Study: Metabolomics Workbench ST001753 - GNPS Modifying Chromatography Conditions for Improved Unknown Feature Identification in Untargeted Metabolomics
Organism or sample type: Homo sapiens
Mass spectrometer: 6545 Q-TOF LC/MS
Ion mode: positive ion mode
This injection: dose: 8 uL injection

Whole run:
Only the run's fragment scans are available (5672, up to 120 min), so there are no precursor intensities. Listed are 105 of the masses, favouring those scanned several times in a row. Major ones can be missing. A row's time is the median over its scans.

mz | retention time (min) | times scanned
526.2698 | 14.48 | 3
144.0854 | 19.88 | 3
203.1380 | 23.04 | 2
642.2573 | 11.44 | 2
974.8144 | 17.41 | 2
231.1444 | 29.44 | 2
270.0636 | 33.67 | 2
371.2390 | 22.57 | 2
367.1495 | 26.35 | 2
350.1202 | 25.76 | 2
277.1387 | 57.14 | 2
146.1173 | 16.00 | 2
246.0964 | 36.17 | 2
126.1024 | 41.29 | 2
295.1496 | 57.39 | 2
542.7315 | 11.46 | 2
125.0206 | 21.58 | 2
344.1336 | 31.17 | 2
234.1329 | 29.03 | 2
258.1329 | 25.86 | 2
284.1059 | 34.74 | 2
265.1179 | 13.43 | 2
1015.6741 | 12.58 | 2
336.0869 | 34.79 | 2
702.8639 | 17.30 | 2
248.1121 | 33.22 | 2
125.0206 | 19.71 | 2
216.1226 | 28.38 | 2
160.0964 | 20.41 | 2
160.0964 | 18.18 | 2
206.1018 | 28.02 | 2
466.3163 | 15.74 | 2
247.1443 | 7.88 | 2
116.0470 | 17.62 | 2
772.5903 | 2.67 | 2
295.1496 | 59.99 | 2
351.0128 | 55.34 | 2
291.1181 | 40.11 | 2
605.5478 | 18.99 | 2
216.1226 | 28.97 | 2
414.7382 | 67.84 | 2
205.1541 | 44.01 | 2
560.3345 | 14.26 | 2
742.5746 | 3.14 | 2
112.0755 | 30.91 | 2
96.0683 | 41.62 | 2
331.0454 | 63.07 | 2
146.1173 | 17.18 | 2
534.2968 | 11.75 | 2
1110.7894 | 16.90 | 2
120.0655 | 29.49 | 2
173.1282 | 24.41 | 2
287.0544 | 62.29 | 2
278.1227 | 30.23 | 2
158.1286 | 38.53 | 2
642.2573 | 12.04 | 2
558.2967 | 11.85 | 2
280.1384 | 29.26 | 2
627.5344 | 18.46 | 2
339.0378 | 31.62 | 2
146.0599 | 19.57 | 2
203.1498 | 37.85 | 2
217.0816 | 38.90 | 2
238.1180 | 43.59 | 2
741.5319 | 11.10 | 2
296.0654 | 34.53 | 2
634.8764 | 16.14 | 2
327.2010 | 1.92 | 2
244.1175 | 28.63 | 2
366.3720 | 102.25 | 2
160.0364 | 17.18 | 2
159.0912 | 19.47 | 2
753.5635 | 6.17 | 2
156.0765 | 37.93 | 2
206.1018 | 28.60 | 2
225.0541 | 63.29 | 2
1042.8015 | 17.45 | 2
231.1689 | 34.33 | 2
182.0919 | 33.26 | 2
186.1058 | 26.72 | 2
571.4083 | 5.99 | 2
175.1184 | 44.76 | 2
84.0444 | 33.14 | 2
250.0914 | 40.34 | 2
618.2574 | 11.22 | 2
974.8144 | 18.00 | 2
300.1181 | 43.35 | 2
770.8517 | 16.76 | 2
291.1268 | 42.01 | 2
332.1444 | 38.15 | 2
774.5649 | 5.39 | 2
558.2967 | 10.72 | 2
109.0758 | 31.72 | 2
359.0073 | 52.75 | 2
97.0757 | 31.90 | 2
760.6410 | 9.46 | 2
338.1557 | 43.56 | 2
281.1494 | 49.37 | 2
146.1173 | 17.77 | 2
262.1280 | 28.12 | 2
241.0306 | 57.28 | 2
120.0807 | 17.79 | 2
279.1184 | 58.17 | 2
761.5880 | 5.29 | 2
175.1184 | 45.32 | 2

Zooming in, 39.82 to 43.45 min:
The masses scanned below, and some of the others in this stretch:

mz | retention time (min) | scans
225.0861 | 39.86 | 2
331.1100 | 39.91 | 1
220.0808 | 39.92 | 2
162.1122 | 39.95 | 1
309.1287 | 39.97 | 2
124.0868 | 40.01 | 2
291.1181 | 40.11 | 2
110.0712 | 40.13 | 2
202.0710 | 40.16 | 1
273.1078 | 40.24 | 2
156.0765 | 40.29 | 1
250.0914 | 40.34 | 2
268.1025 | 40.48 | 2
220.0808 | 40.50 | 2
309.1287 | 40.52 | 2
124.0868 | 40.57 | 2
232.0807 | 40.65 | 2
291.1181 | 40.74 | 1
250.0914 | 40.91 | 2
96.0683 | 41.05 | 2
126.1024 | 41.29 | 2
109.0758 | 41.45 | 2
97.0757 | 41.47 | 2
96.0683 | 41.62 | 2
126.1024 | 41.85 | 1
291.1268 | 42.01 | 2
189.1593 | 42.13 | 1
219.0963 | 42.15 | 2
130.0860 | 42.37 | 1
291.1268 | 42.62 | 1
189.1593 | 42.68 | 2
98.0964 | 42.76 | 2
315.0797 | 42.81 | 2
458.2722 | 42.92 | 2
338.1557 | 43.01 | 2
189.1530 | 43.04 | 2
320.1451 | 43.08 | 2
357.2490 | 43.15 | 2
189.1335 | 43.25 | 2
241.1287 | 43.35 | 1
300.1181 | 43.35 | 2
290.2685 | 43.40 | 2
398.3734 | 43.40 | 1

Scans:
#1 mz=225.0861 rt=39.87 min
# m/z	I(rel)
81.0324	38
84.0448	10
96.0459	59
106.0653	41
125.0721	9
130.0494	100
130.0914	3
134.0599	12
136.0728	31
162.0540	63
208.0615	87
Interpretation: Ion formula C10H13N2O4+; adduct and structure open.
Fragment ions:
81.0324 C5H5O+
84.0448 C4H6NO+
106.0653 C7H8N+
130.0494 C5H8NO3+
134.0599 C8H8NO+
162.0540 C9H8NO2+
208.0615 C10H10NO4+

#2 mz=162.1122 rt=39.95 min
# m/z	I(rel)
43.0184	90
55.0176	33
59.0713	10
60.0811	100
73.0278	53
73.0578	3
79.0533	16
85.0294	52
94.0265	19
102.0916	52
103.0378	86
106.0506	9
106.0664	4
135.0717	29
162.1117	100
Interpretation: Ion formula C7H16NO3+; adduct and structure open.
Fragment ions:
43.0184 C2H3O+
55.0176 C3H3O+
60.0811 C3H10N+
73.0278 C3H5O2+
79.0533 C6H7+
102.0916 C5H12NO+
106.0506 C3H8NO3+
162.1117 C7H16NO3+ precursor

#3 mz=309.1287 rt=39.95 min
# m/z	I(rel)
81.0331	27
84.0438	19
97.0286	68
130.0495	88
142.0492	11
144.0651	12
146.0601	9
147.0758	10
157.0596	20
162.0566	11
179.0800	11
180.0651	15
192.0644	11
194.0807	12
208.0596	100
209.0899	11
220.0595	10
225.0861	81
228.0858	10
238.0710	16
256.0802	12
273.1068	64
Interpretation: C11H21N2O8+; most likely C11H20N2O8 as [M+H]+. No structure assigned.
Chance of each structure for C11H20N2O8 [M+H]+:
NC(=O)CCC(NCC(=O)C(O)C(O)C(O)CO)C(=O)O, p=0.45
NC(=O)CCC(NC(C=O)C(O)C(O)C(O)CO)C(=O)O (in silico), p=0.03
none of these, p=0.52
Fragment ions:
81.0331 C5H5O+
84.0438 C4H6NO+
97.0286 C5H5O2+
130.0495 C5H8NO3+
142.0492 C6H8NO3+
144.0651 C6H10NO3+
146.0601 C9H8NO+
147.0758 C5H11N2O3+
157.0596 C6H9N2O3+
180.0651 C9H10NO3+
192.0644 C10H10NO3+
194.0807 C10H12NO3+
208.0596 C10H10NO4+
220.0595 C11H10NO4+
225.0861 C10H13N2O4+
228.0858 C10H14NO5+
238.0710 C11H12NO5+
256.0802 C11H14NO6+
273.1068 C11H17N2O6+

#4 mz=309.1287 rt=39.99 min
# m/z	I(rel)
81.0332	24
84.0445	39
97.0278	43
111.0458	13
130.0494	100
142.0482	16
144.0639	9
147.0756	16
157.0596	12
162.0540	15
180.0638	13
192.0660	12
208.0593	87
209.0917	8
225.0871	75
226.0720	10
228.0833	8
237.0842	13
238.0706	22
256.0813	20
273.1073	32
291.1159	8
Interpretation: C11H21N2O8+; most likely C11H20N2O8 as [M+H]+. No structure assigned. Likely class: Carboxylic acids and derivatives.
Chance of each structure for C11H20N2O8 [M+H]+:
NC(=O)CCC(NCC(=O)C(O)C(O)C(O)CO)C(=O)O, p=0.45
NC(=O)CCC(NC(C=O)C(O)C(O)C(O)CO)C(=O)O (in silico), p=0.03
none of these, p=0.52
Fragment ions:
81.0332 C5H5O+
84.0445 C4H6NO+
97.0278 C5H5O2+
130.0494 C5H8NO3+
147.0756 C5H11N2O3+
157.0596 C6H9N2O3+
162.0540 C9H8NO2+
192.0660 C10H10NO3+
208.0593 C10H10NO4+
209.0917 C10H13N2O3+
225.0871 C10H13N2O4+
226.0720 C10H12NO5+
238.0706 C11H12NO5+
256.0813 C11H14NO6+
273.1073 C11H17N2O6+

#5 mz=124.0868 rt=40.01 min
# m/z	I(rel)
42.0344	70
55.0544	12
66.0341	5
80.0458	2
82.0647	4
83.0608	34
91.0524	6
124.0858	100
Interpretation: Ion formula C6H10N3+; adduct and structure open.
Fragment ions:
42.0344 C2H4N+
55.0544 C4H7+
66.0341 C4H4N+
82.0647 C5H8N+
83.0608 C4H7N2+
124.0858 C6H10N3+ precursor

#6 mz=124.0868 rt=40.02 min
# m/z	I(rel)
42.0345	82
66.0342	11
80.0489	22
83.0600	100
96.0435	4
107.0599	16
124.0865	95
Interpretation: Ion formula C6H10N3+; adduct and structure open.
Fragment ions:
42.0345 C2H4N+
66.0342 C4H4N+
80.0489 C5H6N+
83.0600 C4H7N2+
107.0599 C6H7N2+
124.0865 C6H10N3+ precursor

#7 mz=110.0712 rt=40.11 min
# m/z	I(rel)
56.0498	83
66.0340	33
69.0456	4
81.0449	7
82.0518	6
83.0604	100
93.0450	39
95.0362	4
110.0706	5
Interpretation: C5H8N3+; most likely C5H7N3 as [M+H]+. No structure assigned.
Chance of each structure for C5H7N3 [M+H]+:
2-(1H-imidazol-5-yl)ethenamine, NC=Cc1cnc[nH]1, p=0.07
3,4-diaminopyridine, N=c1cc[nH]cc1N, p=0.04
none of these, p=0.89
Fragment ions:
56.0498 C3H6N+
66.0340 C4H4N+
81.0449 C4H5N2+
83.0604 C4H7N2+
93.0450 C5H5N2+
110.0706 C5H8N3+ precursor

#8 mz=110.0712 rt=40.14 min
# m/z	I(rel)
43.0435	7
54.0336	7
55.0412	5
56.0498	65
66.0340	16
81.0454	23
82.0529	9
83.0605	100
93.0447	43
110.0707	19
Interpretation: C5H8N3+; most likely C5H7N3 as [M+H]+. No structure assigned.
Chance of each structure for C5H7N3 [M+H]+:
2-(1H-imidazol-5-yl)ethenamine, NC=Cc1cnc[nH]1, p=0.07
3,4-diaminopyridine, N=c1cc[nH]cc1N, p=0.04
none of these, p=0.89
Fragment ions:
54.0336 C3H4N+
56.0498 C3H6N+
66.0340 C4H4N+
81.0454 C4H5N2+
83.0605 C4H7N2+
93.0447 C5H5N2+
110.0707 C5H8N3+ precursor

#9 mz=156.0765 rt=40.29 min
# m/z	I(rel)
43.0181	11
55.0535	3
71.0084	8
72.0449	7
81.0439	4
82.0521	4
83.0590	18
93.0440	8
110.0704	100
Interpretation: Putatively histidine (C6H9N3O2, [M+H]+): NC(Cc1cnc[nH]1)C(=O)O.
Fragment ions:
81.0439 C4H5N2+ from *Cc1cnc[nH]1
93.0440 C5H5N2+
110.0704 C5H8N3+ histidine immonium

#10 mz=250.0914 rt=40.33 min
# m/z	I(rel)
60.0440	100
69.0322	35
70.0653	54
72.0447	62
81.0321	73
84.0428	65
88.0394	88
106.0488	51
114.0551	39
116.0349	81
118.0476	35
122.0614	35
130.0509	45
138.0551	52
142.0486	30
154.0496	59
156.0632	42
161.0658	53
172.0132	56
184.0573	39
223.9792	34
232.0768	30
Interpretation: Ion formula C9H16NO7+; adduct and structure open.
Chance of each structure for C9H17NO8 [M+H-H2O]+:
O=CC(NC(CO)C(=O)O)C(O)C(O)C(O)CO (in silico), p=0.09
O=C(O)C(CO)NCC(=O)C(O)C(O)C(O)CO, p=0.08
N-(1-Deoxy-1-fructosyl)serine, O=C(O)C(CO)NCC1(O)OC(CO)C(O)C1O, p=0.05
O=C(O)C(CO)NC1OC(CO)C(O)C(O)C1O, p=0.03
none of these, p=0.75
Fragment ions:
60.0440 C2H6NO+
70.0653 C4H8N+
72.0447 C3H6NO+
88.0394 C3H6NO2+
106.0488 C3H8NO3+
114.0551 C5H8NO2+
116.0349 C4H6NO3+
138.0551 C7H8NO2+
154.0496 C7H8NO3+

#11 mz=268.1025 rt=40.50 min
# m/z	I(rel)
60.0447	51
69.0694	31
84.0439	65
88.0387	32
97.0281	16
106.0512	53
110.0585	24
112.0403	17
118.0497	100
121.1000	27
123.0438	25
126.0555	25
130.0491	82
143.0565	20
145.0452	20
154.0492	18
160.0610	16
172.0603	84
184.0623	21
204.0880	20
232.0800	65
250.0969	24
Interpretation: C9H18NO8+; most likely C9H17NO8 as [M+H]+. No structure assigned.
Fragment ions:
60.0447 C2H6NO+
69.0694 C5H9+
84.0439 C4H6NO+
88.0387 C3H6NO2+
97.0281 C5H5O2+
118.0497 C4H8NO3+
123.0438 C7H7O2+
126.0555 C6H8NO2+
130.0491 C5H8NO3+
154.0492 C7H8NO3+
160.0610 C6H10NO4+
172.0603 C7H10NO4+
232.0800 C9H14NO6+

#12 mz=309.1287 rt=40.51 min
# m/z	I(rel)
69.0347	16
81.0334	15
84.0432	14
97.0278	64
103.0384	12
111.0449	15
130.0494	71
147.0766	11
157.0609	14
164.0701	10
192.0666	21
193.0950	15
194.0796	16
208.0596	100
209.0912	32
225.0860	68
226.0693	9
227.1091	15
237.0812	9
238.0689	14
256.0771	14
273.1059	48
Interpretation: C11H21N2O8+; most likely C11H20N2O8 as [M+H]+. No structure assigned.
Chance of each structure for C11H20N2O8 [M+H]+:
NC(=O)CCC(NCC(=O)C(O)C(O)C(O)CO)C(=O)O, p=0.45
NC(=O)CCC(NC(C=O)C(O)C(O)C(O)CO)C(=O)O (in silico), p=0.03
none of these, p=0.52
Fragment ions:
81.0334 C5H5O+
97.0278 C5H5O2+
103.0384 C4H7O3+
111.0449 C6H7O2+
130.0494 C5H8NO3+
147.0766 C5H11N2O3+
157.0609 C6H9N2O3+
164.0701 C9H10NO2+
208.0596 C10H10NO4+
209.0912 C10H13N2O3+
225.0860 C10H13N2O4+
226.0693 C10H12NO5+

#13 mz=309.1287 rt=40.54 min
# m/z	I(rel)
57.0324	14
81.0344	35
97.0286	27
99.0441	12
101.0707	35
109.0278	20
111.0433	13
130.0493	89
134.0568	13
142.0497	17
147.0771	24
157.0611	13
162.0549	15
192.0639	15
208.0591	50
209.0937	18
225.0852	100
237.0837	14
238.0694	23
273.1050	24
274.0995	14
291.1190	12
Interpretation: C11H21N2O8+; most likely C11H20N2O8 as [M+H]+. No structure assigned.
Chance of each structure for C11H20N2O8 [M+H]+:
NC(=O)CCC(NCC(=O)C(O)C(O)C(O)CO)C(=O)O, p=0.45
NC(=O)CCC(NC(C=O)C(O)C(O)C(O)CO)C(=O)O (in silico), p=0.03
none of these, p=0.52
Fragment ions:
57.0324 C3H5O+
81.0344 C5H5O+
97.0286 C5H5O2+
99.0441 C5H7O2+
101.0707 C4H9N2O+
109.0278 C6H5O2+
111.0433 C6H7O2+
130.0493 C5H8NO3+
142.0497 C6H8NO3+
147.0771 C5H11N2O3+
157.0611 C6H9N2O3+
162.0549 C9H8NO2+
208.0591 C10H10NO4+
238.0694 C11H12NO5+
291.1190 C11H19N2O7+

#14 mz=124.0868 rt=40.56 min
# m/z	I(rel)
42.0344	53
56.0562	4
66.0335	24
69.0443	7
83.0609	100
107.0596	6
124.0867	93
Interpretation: Ion formula C6H10N3+; adduct and structure open.
Fragment ions:
42.0344 C2H4N+
66.0335 C4H4N+
69.0443 C3H5N2+
83.0609 C4H7N2+
107.0596 C6H7N2+
124.0867 C6H10N3+ precursor

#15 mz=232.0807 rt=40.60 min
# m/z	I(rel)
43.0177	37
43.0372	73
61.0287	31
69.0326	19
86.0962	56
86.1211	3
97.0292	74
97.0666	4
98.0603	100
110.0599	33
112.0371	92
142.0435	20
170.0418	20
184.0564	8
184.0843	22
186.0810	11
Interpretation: Tentative composition C9H14NO6+.
Fragment ions:
43.0177 C2H3O+
61.0287 C2H5O2+
69.0326 C4H5O+
86.0962 C5H12N+
97.0292 C5H5O2+
98.0603 C5H8NO+
110.0599 C6H8NO+

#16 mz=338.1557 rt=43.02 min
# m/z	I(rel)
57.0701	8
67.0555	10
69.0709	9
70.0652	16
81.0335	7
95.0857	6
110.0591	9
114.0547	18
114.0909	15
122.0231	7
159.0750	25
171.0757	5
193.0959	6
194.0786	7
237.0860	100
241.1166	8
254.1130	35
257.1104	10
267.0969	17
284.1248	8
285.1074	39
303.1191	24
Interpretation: C12H24N3O8+; most likely C12H23N3O8 as [M+H]+. No structure assigned.
Chance of each structure for C12H23N3O8 [M+H]+:
NC(=O)NCCCC(NCC(=O)C(O)C(O)C(O)CO)C(=O)O (in silico), p=0.12
NC(=O)NCCCC(NCC1(O)OC(CO)C(O)C1O)C(=O)O (in silico), p=0.03
none of these, p=0.85
Fragment ions:
57.0701 C4H9+
70.0652 C4H8N+
81.0335 C5H5O+
95.0857 C7H11+
110.0591 C6H8NO+
114.0547 C5H8NO2+
114.0909 C6H12NO+
122.0231 C6H4NO2+
171.0757 C7H11N2O3+
193.0959 C10H13N2O2+
237.0860 C11H13N2O4+
241.1166 C11H17N2O4+
254.1130 C11H16N3O4+
267.0969 C12H15N2O5+
284.1248 C12H18N3O5+
285.1074 C12H17N2O6+
303.1191 C12H19N2O7+

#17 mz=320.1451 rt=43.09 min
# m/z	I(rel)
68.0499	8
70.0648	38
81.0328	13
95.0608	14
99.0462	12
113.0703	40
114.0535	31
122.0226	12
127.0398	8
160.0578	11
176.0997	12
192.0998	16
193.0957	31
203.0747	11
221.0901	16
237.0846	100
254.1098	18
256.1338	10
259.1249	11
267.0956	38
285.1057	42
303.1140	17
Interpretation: Appears at about the same time as scan 16, and the two masses fit one molecule, C12H23N3O8, as [M+H]+ there and [M+H-H2O]+ here. That would make the ion C12H22N3O7+.
Fragment ions:
68.0499 C4H6N+
70.0648 C4H8N+
81.0328 C5H5O+
95.0608 C5H7N2+
113.0703 C5H9N2O+
122.0226 C6H4NO2+
127.0398 C6H7O3+
193.0957 C10H13N2O2+
267.0956 C12H15N2O5+

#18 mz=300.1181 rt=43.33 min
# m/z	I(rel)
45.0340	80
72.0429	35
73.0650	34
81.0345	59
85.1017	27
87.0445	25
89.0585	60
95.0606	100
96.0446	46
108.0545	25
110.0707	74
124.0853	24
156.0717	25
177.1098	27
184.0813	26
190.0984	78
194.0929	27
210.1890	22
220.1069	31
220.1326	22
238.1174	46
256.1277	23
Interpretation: Tentative composition C12H18N3O6+.
Fragment ions:
45.0340 C2H5O+
73.0650 C4H9O+
85.1017 C6H13+
87.0445 C4H7O2+
95.0606 C5H7N2+
96.0446 C5H6NO+
108.0545 C5H6N3+
110.0707 C5H8N3+
184.0813 C5H14NO6+
190.0984 C10H12N3O+
194.0929 C9H12N3O2+
220.1069 C11H14N3O2+
238.1174 C11H16N3O3+
256.1277 C11H18N3O4+

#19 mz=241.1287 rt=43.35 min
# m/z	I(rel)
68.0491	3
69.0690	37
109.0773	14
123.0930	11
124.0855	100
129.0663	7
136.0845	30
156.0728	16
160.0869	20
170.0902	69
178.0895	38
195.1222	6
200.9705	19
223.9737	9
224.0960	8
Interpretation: Ion formula C10H17N4O3+; adduct and structure open. This scan alone may not settle the call.

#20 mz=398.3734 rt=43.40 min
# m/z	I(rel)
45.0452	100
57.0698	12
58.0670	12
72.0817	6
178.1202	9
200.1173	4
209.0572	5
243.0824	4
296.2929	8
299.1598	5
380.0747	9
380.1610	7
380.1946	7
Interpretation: By mass alone: 57.0698 C4H9+. Formula candidates: C23H48N3O2+, score 0.26. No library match.

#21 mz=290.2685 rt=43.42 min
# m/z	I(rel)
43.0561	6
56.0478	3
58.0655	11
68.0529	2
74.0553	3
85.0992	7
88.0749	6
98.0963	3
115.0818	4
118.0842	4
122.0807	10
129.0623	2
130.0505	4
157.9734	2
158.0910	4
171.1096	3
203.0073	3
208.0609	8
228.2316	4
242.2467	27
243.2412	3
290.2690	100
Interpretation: C16H36NO3+; most likely C16H35NO3 as [M+H]+. No structure assigned.
Chance of each structure:
16-hydroxypalmitic acid, O=C(O)CCCCCCCCCCCCCCCO as [M+NH4]+, p=0.10
hydroxyhexadecanoate, CCCCCCCCCCCCCCC(O)C(=O)O as [M+NH4]+, p=0.09
N,N-bis(2-hydroxyethyl)dodecan-1-amine oxide, CCCCCCCCCCCC[N+]([O-])(CCO)CCO as [M+H]+, p=0.04
none of these, p=0.77
Fragment ions:
58.0655 C3H8N+
88.0749 C4H10NO+
98.0963 C6H12N+
122.0807 C4H12NO3+
228.2316 C14H30NO+
242.2467 C15H32NO+
290.2690 C16H36NO3+ precursor

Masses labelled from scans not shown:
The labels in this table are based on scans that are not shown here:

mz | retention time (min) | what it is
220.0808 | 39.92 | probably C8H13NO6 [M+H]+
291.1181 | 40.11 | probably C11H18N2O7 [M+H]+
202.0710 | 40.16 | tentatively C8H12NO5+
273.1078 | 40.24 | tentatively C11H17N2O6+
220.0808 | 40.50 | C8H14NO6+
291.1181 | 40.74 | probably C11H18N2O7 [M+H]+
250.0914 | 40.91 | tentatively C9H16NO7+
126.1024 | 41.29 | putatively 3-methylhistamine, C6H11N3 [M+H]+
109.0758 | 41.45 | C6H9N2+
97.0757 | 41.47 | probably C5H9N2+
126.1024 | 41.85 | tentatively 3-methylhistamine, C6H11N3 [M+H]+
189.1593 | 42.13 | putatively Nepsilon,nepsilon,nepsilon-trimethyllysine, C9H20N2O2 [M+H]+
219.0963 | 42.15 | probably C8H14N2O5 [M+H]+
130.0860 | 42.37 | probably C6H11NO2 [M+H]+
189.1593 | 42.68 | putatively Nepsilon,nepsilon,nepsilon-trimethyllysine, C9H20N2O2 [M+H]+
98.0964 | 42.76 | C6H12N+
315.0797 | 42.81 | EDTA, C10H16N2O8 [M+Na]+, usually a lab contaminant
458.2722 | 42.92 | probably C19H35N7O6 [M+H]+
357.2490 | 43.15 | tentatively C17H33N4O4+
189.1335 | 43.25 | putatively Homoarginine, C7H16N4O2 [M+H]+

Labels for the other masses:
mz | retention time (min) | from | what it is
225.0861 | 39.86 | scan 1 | C10H13N2O4+
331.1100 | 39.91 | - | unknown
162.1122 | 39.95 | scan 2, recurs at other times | C7H16NO3+ (perhaps background, or a peak's tail)
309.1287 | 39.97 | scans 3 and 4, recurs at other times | probably C11H20N2O8 [M+H]+ (perhaps background, or a peak's tail)
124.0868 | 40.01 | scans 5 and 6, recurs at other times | C6H10N3+ (perhaps background, or a peak's tail)
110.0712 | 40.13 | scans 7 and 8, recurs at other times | probably C5H7N3 [M+H]+ (perhaps background, or a peak's tail)
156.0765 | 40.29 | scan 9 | putatively histidine, C6H9N3O2 [M+H]+
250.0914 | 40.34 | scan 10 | C9H16NO7+
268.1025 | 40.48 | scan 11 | probably C9H17NO8 [M+H]+
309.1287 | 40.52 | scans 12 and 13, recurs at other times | probably C11H20N2O8 [M+H]+ (perhaps background, or a peak's tail)
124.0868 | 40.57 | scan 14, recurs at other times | C6H10N3+ (perhaps background, or a peak's tail)
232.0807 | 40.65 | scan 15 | tentatively C9H14NO6+
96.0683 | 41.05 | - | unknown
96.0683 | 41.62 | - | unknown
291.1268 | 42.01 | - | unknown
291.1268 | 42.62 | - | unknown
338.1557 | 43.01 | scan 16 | probably C12H23N3O8 [M+H]+
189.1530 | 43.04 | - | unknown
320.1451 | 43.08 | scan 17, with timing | probably [M+H-H2O]+ of the molecule that gives 338.1557 (C12H23N3O8)
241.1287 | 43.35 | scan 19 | probably C10H17N4O3+
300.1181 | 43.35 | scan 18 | tentatively C12H18N3O6+
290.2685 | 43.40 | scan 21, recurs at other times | probably C16H35NO3 [M+H]+ (perhaps background, or a peak's tail)
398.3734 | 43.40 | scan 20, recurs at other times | unknown (perhaps background, or a peak's tail)

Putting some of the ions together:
- At 43.01 min, 2 masses probably come from one molecule, C12H23N3O8: 338.1557 [M+H]+ and 320.1451 [M+H-H2O]+.